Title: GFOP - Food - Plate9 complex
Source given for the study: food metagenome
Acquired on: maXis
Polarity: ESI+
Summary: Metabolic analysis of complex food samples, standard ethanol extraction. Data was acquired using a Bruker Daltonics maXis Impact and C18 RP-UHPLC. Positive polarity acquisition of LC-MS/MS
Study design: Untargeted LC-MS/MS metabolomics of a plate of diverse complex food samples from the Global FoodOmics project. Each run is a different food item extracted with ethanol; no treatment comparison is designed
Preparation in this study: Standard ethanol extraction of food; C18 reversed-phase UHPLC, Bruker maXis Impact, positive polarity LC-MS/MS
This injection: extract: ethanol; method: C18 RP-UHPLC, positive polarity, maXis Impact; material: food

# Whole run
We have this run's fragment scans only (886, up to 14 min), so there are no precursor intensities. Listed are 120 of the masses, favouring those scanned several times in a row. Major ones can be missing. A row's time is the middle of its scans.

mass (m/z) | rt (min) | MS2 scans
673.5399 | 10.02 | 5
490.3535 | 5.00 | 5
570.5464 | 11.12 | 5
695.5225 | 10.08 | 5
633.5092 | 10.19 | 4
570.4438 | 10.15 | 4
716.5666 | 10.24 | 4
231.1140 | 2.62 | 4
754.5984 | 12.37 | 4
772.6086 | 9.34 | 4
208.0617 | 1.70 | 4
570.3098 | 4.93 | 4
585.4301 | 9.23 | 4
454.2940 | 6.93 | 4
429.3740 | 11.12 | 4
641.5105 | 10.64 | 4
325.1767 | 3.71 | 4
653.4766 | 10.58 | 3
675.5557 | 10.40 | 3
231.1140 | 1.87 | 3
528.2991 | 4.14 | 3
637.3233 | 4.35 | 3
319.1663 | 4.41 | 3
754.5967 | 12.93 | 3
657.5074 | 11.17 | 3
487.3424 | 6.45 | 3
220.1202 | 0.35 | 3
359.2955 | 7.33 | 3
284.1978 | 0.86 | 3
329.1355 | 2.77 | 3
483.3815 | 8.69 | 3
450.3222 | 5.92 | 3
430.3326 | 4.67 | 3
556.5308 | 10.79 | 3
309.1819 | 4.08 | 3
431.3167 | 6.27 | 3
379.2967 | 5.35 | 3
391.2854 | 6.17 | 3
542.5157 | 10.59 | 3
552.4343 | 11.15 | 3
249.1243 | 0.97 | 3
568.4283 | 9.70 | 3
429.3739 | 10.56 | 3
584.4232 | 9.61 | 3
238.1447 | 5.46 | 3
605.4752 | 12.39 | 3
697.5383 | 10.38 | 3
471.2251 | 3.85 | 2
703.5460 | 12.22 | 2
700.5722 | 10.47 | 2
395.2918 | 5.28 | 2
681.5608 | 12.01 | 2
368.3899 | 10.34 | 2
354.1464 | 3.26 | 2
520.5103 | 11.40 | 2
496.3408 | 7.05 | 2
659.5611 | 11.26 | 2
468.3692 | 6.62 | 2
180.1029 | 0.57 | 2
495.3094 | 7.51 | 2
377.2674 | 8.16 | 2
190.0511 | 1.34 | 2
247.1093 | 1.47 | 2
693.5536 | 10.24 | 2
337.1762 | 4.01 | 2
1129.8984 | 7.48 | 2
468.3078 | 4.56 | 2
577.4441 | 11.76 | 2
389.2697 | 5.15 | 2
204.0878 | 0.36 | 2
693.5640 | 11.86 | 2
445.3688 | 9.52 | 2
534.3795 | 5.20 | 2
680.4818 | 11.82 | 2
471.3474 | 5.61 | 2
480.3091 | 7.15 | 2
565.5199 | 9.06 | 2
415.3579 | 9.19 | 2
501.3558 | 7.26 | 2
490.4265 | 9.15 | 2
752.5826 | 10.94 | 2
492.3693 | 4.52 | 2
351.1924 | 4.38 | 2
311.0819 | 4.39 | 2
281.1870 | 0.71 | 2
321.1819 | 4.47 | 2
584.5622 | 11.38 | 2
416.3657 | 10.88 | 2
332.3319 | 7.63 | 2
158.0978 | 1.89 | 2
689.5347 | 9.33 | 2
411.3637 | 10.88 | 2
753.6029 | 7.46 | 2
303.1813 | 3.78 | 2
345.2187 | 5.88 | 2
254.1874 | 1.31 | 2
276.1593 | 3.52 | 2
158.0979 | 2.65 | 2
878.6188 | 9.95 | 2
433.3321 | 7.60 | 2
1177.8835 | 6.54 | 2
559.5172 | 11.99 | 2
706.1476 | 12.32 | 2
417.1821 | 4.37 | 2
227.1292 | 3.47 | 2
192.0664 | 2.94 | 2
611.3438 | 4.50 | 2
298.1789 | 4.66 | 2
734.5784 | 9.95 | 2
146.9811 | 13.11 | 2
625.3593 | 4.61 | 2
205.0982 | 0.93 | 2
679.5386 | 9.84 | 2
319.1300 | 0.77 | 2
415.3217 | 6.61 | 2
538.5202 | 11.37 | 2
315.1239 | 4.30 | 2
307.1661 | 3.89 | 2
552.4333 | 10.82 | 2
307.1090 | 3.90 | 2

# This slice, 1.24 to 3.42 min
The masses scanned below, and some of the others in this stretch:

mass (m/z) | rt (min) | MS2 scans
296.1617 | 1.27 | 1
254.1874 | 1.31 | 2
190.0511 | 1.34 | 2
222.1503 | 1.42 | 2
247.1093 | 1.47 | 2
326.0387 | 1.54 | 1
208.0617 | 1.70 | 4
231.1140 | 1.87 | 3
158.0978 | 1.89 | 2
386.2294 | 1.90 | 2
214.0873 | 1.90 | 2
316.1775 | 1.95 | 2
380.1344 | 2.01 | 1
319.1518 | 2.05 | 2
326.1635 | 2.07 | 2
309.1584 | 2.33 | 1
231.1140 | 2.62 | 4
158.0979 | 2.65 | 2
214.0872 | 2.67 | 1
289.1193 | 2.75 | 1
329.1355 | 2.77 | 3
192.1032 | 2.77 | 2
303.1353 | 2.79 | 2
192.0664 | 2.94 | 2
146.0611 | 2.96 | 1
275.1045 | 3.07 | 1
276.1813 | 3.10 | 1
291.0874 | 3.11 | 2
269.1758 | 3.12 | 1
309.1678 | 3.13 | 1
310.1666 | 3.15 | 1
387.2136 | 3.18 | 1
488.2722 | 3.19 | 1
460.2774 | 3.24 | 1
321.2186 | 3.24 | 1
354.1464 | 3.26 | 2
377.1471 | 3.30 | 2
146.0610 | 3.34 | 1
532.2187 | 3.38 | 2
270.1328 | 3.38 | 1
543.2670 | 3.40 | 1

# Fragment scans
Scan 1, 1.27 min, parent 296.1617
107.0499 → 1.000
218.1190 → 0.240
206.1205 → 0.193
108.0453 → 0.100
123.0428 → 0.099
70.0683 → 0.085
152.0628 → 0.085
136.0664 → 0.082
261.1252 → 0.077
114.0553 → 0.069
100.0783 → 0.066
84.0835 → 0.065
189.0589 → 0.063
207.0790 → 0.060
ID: Small ions: 114.0553 C5H8NO2+, 108.0453 C6H6NO+. Candidate ion formulas, none certain: C14H22N3O4+, score 0.20.

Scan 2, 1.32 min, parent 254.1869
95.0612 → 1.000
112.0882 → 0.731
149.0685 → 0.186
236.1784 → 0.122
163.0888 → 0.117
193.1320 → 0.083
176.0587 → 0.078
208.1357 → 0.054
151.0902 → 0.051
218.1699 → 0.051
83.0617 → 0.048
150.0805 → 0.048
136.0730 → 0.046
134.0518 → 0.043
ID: Ion formula probably C13H24N3O2+.
Peaks: 83.0617 C4H7N2+ (C9H17NO2 lost) | 95.0612 C5H7N2+ (C8H17NO2 lost) | 112.0882 C5H10N3+ (C8H14O2 lost) | 208.1357 C12H18NO2+ (CH6N2 lost) | 236.1784 C13H22N3O+ (H2O lost)

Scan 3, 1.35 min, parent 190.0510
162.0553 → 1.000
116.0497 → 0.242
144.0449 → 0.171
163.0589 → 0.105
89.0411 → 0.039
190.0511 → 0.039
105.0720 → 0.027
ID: Likely Kynurenic acid, O=C(O)c1cc(=O)c2ccccc2[nH]1 (C10H7NO3, [M+H]+).
Peaks: 116.0497 C8H6N+ (C2H2O3 lost) | 144.0449 C9H6NO+ (CH2O2 lost) | 162.0553 C9H8NO2+ (CO lost) | 190.0511 precursor
Structure candidates for C10H7NO3 [M+H]+, most likely first: Kynurenic acid, O=C(O)c1cc(=O)c2ccccc2[nH]1, p=80% | 8-hydroxy-2-quinolinecarboxylic acid, O=C(O)c1ccc2cccc(O)c2n1, p=5% | none of these, p=15%

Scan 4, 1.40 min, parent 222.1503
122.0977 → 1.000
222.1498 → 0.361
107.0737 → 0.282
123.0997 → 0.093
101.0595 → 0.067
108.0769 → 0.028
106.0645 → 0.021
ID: Ion formula probably C13H20NO2+. This spectrum alone may not be enough to confirm it.
Peaks: 101.0595 C5H9O2+ (C8H11N lost) | 107.0737 C7H9N+• | 122.0977 C8H12N+ (C5H8O2 lost) | 222.1498 precursor
Structure candidates for C13H20NO2 [M]+, most likely first: Cc1cc(C)[n+](CCCCC(=O)O)c(C)c1 (in silico), p=10% | none of these, p=90%

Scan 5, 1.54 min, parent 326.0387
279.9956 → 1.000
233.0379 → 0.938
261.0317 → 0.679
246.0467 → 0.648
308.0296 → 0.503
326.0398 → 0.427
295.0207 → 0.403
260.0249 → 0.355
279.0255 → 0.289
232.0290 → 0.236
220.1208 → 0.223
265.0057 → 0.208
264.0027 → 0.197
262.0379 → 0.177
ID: Ion formula C11H12N5O3S2+; adduct and structure open.
Peaks: 232.0290 C9H6N5OS+ (C2H6O2S lost) | 233.0379 C9H7N5OS+• | 246.0467 C10H8N5OS+ (CH4O2S lost) | 260.0249 C10H6N5O2S+ | 261.0317 C10H7N5O2S+• | 264.0027 C9H6N5OS2+ (C2H6O2 lost) | 279.0255 C10H9N5OS2+• | 295.0207 C10H9N5O2S2+• | 308.0296 C11H10N5O2S2+ (H2O lost) | 326.0398 precursor

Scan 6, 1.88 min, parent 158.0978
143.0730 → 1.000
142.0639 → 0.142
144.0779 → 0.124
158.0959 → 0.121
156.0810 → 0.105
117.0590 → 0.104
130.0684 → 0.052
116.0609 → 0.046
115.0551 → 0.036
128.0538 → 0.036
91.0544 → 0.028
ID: Ion formula C11H12N+; adduct and structure open. May be an in-source fragment.
Peaks: 117.0590 C8H7N+• | 143.0730 C10H9N+• | 158.0959 precursor

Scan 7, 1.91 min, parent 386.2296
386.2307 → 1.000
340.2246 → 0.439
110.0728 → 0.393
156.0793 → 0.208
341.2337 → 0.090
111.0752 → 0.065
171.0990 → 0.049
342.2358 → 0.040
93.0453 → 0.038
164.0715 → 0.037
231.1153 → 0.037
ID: Ion formula probably C18H32N3O6+. Likely class: Carboxylic acids and derivatives.
Peaks: 93.0453 C5H5N2+ | 110.0728 C5H8N3+ | 164.0715 C9H10NO2+ | 340.2246 C17H30N3O4+ (CH2O2 lost) | 341.2337 C17H31N3O4+• | 386.2307 precursor

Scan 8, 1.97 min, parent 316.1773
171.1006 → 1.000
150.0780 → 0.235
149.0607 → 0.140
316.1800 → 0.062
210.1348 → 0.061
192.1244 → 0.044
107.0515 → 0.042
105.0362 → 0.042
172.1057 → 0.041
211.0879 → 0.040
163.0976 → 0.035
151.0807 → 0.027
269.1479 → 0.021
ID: Not annotated.

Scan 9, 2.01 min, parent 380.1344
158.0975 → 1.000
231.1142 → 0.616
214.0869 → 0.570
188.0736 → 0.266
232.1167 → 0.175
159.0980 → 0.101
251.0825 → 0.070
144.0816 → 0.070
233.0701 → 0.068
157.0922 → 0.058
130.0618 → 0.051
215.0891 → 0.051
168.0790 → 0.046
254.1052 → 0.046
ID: Small ions: 158.0975 C11H12N+, 144.0816 C10H10N+.

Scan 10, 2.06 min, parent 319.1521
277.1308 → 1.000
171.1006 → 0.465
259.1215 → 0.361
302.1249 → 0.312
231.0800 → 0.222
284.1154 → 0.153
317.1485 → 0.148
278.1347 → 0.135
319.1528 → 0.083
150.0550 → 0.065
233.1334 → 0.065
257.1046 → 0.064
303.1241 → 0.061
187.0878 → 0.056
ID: Ion formula probably C14H19N6O3+.
Peaks: 150.0550 C8H8NO2+ (C6H11N5O lost) | 187.0878 C11H11N2O+ (C3H8N4O2 lost) | 257.1046 C13H13N4O2+ (CH6N2O lost) | 259.1215 C13H15N4O2+ (CH4N2O lost) | 277.1308 C13H17N4O3+ (CH2N2 lost) | 284.1154 C14H14N5O2+ (H2O + NH3 lost) | 302.1249 C14H16N5O3+ (NH3 lost)

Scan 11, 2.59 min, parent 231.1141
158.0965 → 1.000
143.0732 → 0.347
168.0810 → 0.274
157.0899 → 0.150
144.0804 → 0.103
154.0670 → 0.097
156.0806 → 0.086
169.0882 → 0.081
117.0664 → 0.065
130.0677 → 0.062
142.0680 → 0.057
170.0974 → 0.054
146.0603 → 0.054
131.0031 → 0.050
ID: Neutral formula C13H14N2O2 ([M+H]+); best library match Tetrahydroharman-3-carboxylic acid, SMILES CC1NC(C(=O)O)Cc2c1[nH]c1ccccc21. (Alkaloids and derivatives > Harmala alkaloids).
Peaks: 117.0664 C4H9N2O2+ (C9H6 lost) | 143.0732 C10H9N+• | 146.0603 C9H8NO+ (C4H7NO lost) | 154.0670 C11H8N+ (C2H7NO2 lost) | 157.0899 C11H11N+• | 158.0965 C11H12N+ (C2H3NO2 lost) | 168.0810 C12H10N+ (CH5NO2 lost) | 170.0974 C12H12N+ (CH3NO2 lost)

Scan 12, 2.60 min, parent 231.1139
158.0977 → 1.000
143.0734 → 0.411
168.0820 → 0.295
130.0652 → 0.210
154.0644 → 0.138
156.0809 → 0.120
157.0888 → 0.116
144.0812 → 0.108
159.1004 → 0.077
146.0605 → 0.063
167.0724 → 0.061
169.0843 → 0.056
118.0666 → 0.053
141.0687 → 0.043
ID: C13H14N2O2, seen as [M+H]+. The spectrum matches Tetrahydroharman-3-carboxylic acid, CC1NC(C(=O)O)Cc2c1[nH]c1ccccc21 (MSI level 2). Regioisomers cannot be ruled out by MS2.
Peaks: 118.0666 C8H8N+ (C5H7NO2 lost) | 130.0652 C9H8N+ indolylmethyl (quinolinium) | 143.0734 C10H9N+• | 144.0812 C10H10N+ (C3H5NO2 lost) | 146.0605 C9H8NO+ (C4H7NO lost) | 156.0809 C11H10N+ (C2H5NO2 lost) | 157.0888 C11H11N+• | 158.0977 C11H12N+ (C2H3NO2 lost) | 168.0820 C12H10N+ (CH5NO2 lost)

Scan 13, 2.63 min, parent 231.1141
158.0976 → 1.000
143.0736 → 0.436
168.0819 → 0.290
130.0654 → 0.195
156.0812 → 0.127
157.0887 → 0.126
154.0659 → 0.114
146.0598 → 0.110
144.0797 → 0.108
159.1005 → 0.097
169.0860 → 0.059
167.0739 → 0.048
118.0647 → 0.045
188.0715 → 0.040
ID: [M+H]+ of Tetrahydroharman-3-carboxylic acid (C13H14N2O2); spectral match. CC1NC(C(=O)O)Cc2c1[nH]c1ccccc21.
Peaks: 130.0654 C9H8N+ indolylmethyl (quinolinium) | 143.0736 C10H9N+• | 154.0659 C11H8N+ (C2H7NO2 lost) | 156.0812 C11H10N+ (C2H5NO2 lost) | 157.0887 C11H11N+• | 158.0976 C11H12N+ (C2H3NO2 lost) | 168.0819 C12H10N+ (CH5NO2 lost) | 188.0715 C11H10NO2+ (C2H5N lost)

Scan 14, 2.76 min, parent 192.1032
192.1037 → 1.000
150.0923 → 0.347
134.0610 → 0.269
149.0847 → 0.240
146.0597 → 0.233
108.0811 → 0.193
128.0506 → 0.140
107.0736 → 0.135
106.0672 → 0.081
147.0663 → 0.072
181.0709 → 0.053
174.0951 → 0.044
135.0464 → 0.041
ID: Ion formula C11H14NO2+; adduct and structure open.
Peaks: 107.0736 C7H9N+• | 108.0811 C7H10N+ (C4H4O2 lost) | 128.0506 C9H6N+ | 134.0610 C8H8NO+ (C3H6O lost) | 149.0847 C9H11NO+• | 150.0923 C9H12NO+ (C2H2O lost) | 192.1037 precursor

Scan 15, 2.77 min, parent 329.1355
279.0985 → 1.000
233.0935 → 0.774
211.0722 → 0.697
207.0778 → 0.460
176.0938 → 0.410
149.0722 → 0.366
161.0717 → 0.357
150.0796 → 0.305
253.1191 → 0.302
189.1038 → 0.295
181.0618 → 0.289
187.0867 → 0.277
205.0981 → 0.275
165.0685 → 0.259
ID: Ion C14H21N2O7+, likely [M+H]+ of C14H20N2O7; structure open.
Peaks: 149.0722 C8H9N2O+ (C6H12O6 lost) | 150.0796 C8H10N2O+• | 161.0717 C9H9N2O+ (C5H12O6 lost) | 176.0938 C7H14NO4+ (C7H7NO3 lost) | 181.0618 C8H9N2O3+ (C6H12O4 lost) | 187.0867 C11H11N2O+ | 189.1038 C11H13N2O+ (C3H8O6 lost) | 205.0981 C11H13N2O2+ (C3H8O5 lost) | 207.0778 C10H11N2O3+ (C4H10O4 lost) | 211.0722 C9H11N2O4+ (C5H10O3 lost) | 233.0935 C12H13N2O3+ | 253.1191 C12H17N2O4+ (C2H4O3 lost) | 279.0985 C13H15N2O5+
Structure candidates for C14H20N2O7 [M+H]+, most likely first: CC=C(NC1=C(OC)C(=NCC(=O)O)CC(O)(CO)C1)C(=O)O, p=21% | COC1=C(NC(C(=O)O)C(C)O)C=C(CO)CC1=NCC(=O)O (in silico), p=7% | none of these, p=72%

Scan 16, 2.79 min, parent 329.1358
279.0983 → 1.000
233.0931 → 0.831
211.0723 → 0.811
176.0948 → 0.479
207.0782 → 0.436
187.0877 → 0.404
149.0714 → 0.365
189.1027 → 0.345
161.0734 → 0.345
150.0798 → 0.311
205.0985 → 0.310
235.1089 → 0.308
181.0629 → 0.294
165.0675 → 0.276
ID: Ion C14H21N2O7+, likely [M+H]+ of C14H20N2O7; structure open.
Peaks: 149.0714 C8H9N2O+ (C6H12O6 lost) | 150.0798 C8H10N2O+• | 165.0675 C8H9N2O2+ (C6H12O5 lost) | 176.0948 C10H12N2O+• | 181.0629 C8H9N2O3+ (C6H12O4 lost) | 187.0877 C11H11N2O+ | 189.1027 C11H13N2O+ (C3H8O6 lost) | 205.0985 C11H13N2O2+ (C3H8O5 lost) | 207.0782 C10H11N2O3+ (C4H10O4 lost) | 211.0723 C9H11N2O4+ (C5H10O3 lost) | 233.0931 C12H13N2O3+ | 235.1089 C12H15N2O3+ (C2H6O4 lost) | 279.0983 C13H15N2O5+
Structure candidates for C14H20N2O7 [M+H]+, most likely first: CC=C(NC1=C(OC)C(=NCC(=O)O)CC(O)(CO)C1)C(=O)O, p=21% | COC1=C(NC(C(=O)O)C(C)O)C=C(CO)CC1=NCC(=O)O (in silico), p=7% | none of these, p=72%

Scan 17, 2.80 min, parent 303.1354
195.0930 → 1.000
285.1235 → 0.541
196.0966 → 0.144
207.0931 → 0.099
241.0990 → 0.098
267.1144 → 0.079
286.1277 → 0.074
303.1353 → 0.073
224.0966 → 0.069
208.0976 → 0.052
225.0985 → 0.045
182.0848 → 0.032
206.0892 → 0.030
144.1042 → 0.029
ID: [M+H]+ of C16H18N2O4; best candidate, uncertain: Aspergillspin B, OCC(O)C(O)CC(O)c1nccc2c1[nH]c1ccccc12. Likely class: Harmala alkaloids.
Peaks: 195.0930 C13H11N2+ (C3H8O4 lost) | 207.0931 C14H11N2+ | 208.0976 C11H14NO3+ (C5H5NO lost) | 241.0990 C14H13N2O2+ (C2H6O2 lost) | 267.1144 C16H15N2O2+ (2 H2O lost) | 285.1235 C16H17N2O3+ (H2O lost) | 303.1353 precursor
Structure candidates for C16H18N2O4 [M+H]+, most likely first: Aspergillspin B, OCC(O)C(O)CC(O)c1nccc2c1[nH]c1ccccc12, p=62% | none of these, p=38%

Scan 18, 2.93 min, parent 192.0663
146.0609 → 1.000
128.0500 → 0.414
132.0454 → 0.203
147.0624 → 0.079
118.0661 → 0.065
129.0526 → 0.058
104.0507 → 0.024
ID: Putatively (2-oxo-2,3-dihydro-1H-indol-3-yl)acetic acid (C10H9NO3, [M+H]+): O=C(O)CC1C(O)=Nc2ccccc21 The spectrum does not separate it from 2-oxo-1,2,3,4-tetrahydroquinoline-4-carboxylic acid (O=C1CC(C(=O)O)c2ccccc2N1). Compound class: Organoheterocyclic compounds > Indoles and derivatives.
Peaks: 104.0507 C7H6N+ (C3H4O3 lost) | 118.0661 C8H8N+ (C2H2O3 lost) | 128.0500 C9H6N+ (CH2O2 + H2O lost) | 132.0454 C8H6NO+ (C2H4O2 lost) | 146.0609 C9H8NO+ (CH2O2 lost)

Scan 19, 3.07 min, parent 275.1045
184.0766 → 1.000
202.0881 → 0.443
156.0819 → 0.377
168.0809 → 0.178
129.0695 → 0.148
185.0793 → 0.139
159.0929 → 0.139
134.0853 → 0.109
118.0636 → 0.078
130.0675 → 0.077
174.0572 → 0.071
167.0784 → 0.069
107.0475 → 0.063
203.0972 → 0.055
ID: Neutral losses: C2H8NO4P to 134.0853. Small ions: 159.0929 C10H11N2+, 156.0819 C11H10N+. Candidate ion formulas, none certain: C14H15N2O4+, score 0.19.

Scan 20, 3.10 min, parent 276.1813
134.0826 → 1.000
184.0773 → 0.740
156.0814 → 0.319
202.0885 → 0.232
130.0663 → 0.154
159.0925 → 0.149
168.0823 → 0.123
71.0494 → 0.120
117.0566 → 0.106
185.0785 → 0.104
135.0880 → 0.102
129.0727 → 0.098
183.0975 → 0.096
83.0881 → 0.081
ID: Small ions: 159.0925 C10H11N2+, 134.0826 C5H12NO3+.

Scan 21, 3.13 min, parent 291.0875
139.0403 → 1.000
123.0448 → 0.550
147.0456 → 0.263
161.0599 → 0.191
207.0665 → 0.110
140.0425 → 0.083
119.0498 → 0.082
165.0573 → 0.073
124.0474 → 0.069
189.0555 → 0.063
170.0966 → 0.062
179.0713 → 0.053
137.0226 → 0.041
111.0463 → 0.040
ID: Putatively epicatechin (C15H14O6, [M+H]+): Oc1cc(O)c2c(c1)OC(c1ccc(O)c(O)c1)C(O)C2 The spectrum does not separate it from 3`,4,4`,5,7-Pentahydroxyflavan (Oc1cc(O)c2c(c1)OC(c1ccc(O)c(O)c1)CC2O).
Peaks: 119.0498 C8H7O+ (C7H8O5 lost) | 123.0448 C7H7O2+ (C8H8O4 lost) | 139.0403 C7H7O3+ (C8H8O3 lost) | 147.0456 C9H7O2+ (C6H8O4 lost) | 161.0599 C10H9O2+ (C5H6O4 lost) | 179.0713 C10H11O3+ (C5H4O3 lost) | 189.0555 C11H9O3+ (C4H6O3 lost) | 207.0665 C11H11O4+ (C4H4O2 lost)

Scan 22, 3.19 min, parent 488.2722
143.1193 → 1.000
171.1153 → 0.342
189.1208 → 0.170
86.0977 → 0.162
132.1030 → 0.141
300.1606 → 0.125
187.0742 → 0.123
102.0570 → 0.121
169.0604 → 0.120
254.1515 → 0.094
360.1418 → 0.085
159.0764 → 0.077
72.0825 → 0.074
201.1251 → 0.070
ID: Ion C21H38N5O8+, likely [M+H]+ of C21H37N5O8; structure open.
Peaks: 86.0977 C5H12N+ | 132.1030 C6H14NO2+ | 143.1193 C7H15N2O+ | 169.0604 C5H7N5O2+• | 187.0742 C10H9N3O+• | 201.1251 C9H17N2O3+ | 254.1515 C12H20N3O3+ | 300.1606 C18H22NO3+ | 360.1418 C14H22N3O8+ (C7H16N2 lost)

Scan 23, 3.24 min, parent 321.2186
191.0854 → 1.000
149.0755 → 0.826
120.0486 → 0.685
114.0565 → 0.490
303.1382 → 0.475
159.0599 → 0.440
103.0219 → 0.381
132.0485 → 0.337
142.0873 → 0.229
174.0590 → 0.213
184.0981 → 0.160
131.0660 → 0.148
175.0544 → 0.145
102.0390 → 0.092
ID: Small ions: 142.0873 C7H12NO2+, 114.0565 C5H8NO2+.

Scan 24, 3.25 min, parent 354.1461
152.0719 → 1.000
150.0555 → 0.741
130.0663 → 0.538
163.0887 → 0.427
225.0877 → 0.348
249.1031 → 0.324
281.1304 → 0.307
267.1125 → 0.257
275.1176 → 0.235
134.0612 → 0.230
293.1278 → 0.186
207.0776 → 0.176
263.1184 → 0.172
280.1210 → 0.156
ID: Ion C19H20N3O4+, likely [M+H]+ of C19H19N3O4; structure open.
Peaks: 130.0663 C9H8N+ | 134.0612 C8H8NO+ | 150.0555 C8H8NO2+ | 152.0719 C8H10NO2+ | 207.0776 C10H11N2O3+ (C9H9NO lost) | 225.0877 C10H13N2O4+ (C9H7N lost) | 249.1031 C16H13N2O+ (C3H7NO3 lost) | 263.1184 C17H15N2O+ (C2H5NO3 lost) | 275.1176 C15H17NO4+• | 280.1210 C17H16N2O2+• | 281.1304 C17H17N2O2+ (C2H3NO2 lost)
Structure candidates for C19H19N3O4 [M+H]+, most likely first: Cc1ncc(CO)c(C2NC(C(=O)O)Cc3c2[nH]c2ccccc32)c1O, p=46% | Cc1ncc(CO)c(C=NC(Cc2c[nH]c3ccccc23)C(=O)O)c1O, p=9% | O=C(O)C1=CC(=CC=NC(Cc2c[nH]c3ccccc23)C(=O)O)CCN1, p=3% | none of these, p=42%

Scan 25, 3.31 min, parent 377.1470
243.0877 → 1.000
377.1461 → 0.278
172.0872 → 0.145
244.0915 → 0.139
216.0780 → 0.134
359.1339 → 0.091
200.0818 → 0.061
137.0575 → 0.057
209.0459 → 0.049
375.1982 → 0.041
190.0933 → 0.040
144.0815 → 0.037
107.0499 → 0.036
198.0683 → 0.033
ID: [M+H]+ of C17H20N4O6: Riboflavin, Cc1cc2nc3c(=O)[nH]c(=O)nc-3n(CC(O)C(O)C(O)CO)c2cc1C. Likely class: Pteridines and derivatives.
Peaks: 137.0575 C3H9N2O4+ | 172.0872 C10H10N3+ | 209.0459 C10H9O5+ (C7H12N4O lost) | 216.0780 C11H10N3O2+ (C6H11NO4 lost) | 243.0877 C11H15O6+ (C6H6N4 lost) | 377.1461 precursor
Structure candidates for C17H20N4O6 [M+H]+, most likely first: Riboflavin, Cc1cc2nc3c(=O)[nH]c(=O)nc-3n(CC(O)C(O)C(O)CO)c2cc1C, p=91% | none of these, p=9%

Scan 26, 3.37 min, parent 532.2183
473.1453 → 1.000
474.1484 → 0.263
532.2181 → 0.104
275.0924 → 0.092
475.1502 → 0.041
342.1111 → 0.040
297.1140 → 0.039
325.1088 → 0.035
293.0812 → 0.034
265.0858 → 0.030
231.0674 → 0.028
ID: Neutral losses: C3H9N to 473.1453. Candidate ion formulas, none certain: C27H34NO10+, score 0.38.

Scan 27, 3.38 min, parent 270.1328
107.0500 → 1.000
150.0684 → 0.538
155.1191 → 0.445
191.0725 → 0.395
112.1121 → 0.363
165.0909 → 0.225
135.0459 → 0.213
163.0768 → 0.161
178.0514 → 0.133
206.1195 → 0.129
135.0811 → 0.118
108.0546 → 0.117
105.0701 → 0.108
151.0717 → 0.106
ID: [M+Na]+ of C11H21NO5; best candidate, uncertain: CCOC(=O)CCNC(=O)C(O)C(C)(C)CO. Another ion of the same compound would help confirm this.
Peaks: 105.0701 C8H9+ | 107.0500 C7H7O+ | 112.1121 C7H14N+ (C4H7NaO5 lost) | 135.0459 C8H7O2+ | 135.0811 C9H11O+ | 150.0684 C9H10O2+• | 163.0768 C10H11O2+

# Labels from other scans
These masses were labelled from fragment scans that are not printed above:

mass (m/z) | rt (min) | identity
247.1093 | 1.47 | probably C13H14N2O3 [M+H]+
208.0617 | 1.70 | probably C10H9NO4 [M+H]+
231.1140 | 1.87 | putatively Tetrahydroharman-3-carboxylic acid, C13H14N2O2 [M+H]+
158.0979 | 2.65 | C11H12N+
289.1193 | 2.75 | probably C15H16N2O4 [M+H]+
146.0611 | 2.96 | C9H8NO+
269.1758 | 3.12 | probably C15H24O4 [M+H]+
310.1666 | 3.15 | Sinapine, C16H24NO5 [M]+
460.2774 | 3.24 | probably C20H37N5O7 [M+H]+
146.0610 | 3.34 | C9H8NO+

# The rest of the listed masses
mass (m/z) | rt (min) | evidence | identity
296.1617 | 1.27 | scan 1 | unassigned
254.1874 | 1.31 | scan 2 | tentatively C13H24N3O2+
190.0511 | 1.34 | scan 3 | likely Kynurenic acid, C10H7NO3 [M+H]+
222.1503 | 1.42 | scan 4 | tentatively C13H20NO2+
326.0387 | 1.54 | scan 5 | C11H12N5O3S2+
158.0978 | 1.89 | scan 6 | C11H12N+
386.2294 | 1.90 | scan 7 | tentatively C18H32N3O6+
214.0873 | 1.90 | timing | probably [M+H-NH3]+ of the molecule that gives 231.1140 (putatively Tetrahydroharman-3-carboxylic acid)
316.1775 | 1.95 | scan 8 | unassigned
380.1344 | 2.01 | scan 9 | unassigned
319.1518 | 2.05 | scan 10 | tentatively C14H19N6O3+
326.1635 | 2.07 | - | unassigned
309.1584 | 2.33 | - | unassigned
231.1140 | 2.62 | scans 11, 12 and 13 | putatively Tetrahydroharman-3-carboxylic acid, C13H14N2O2 [M+H]+
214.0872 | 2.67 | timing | probably [M+H-NH3]+ of the molecule that gives 231.1140 (putatively Tetrahydroharman-3-carboxylic acid)
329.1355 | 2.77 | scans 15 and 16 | probably C14H20N2O7 [M+H]+
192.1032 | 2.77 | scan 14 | C11H14NO2+
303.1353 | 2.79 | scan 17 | tentatively Aspergillspin B, C16H18N2O4 [M+H]+
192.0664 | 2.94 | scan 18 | putatively (2-oxo-2,3-dihydro-1H-indol-3-yl)acetic acid or an isomer, C10H9NO3 [M+H]+
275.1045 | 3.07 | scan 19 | unassigned
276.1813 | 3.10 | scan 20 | unassigned
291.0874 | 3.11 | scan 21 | putatively epicatechin or an isomer, C15H14O6 [M+H]+
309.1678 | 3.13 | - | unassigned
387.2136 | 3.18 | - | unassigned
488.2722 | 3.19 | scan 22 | probably C21H37N5O8 [M+H]+
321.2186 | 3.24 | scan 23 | unassigned
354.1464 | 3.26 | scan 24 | probably C19H19N3O4 [M+H]+
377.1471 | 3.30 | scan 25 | Riboflavin, C17H20N4O6 [M+H]+
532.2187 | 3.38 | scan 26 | unassigned
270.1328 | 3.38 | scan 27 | tentatively CCOC(=O)CCNC(=O)C(O)C(C)(C)CO, C11H21NO5 [M+Na]+
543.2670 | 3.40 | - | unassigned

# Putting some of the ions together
- At 1.87 min, 2 masses probably come from one molecule, putatively Tetrahydroharman-3-carboxylic acid (C13H14N2O2): 231.1140 [M+H]+ and 214.0873 [M+H-NH3]+.
- At 2.62 min, 2 masses probably come from one molecule, putatively Tetrahydroharman-3-carboxylic acid (C13H14N2O2): 231.1140 [M+H]+ and 214.0872 [M+H-NH3]+.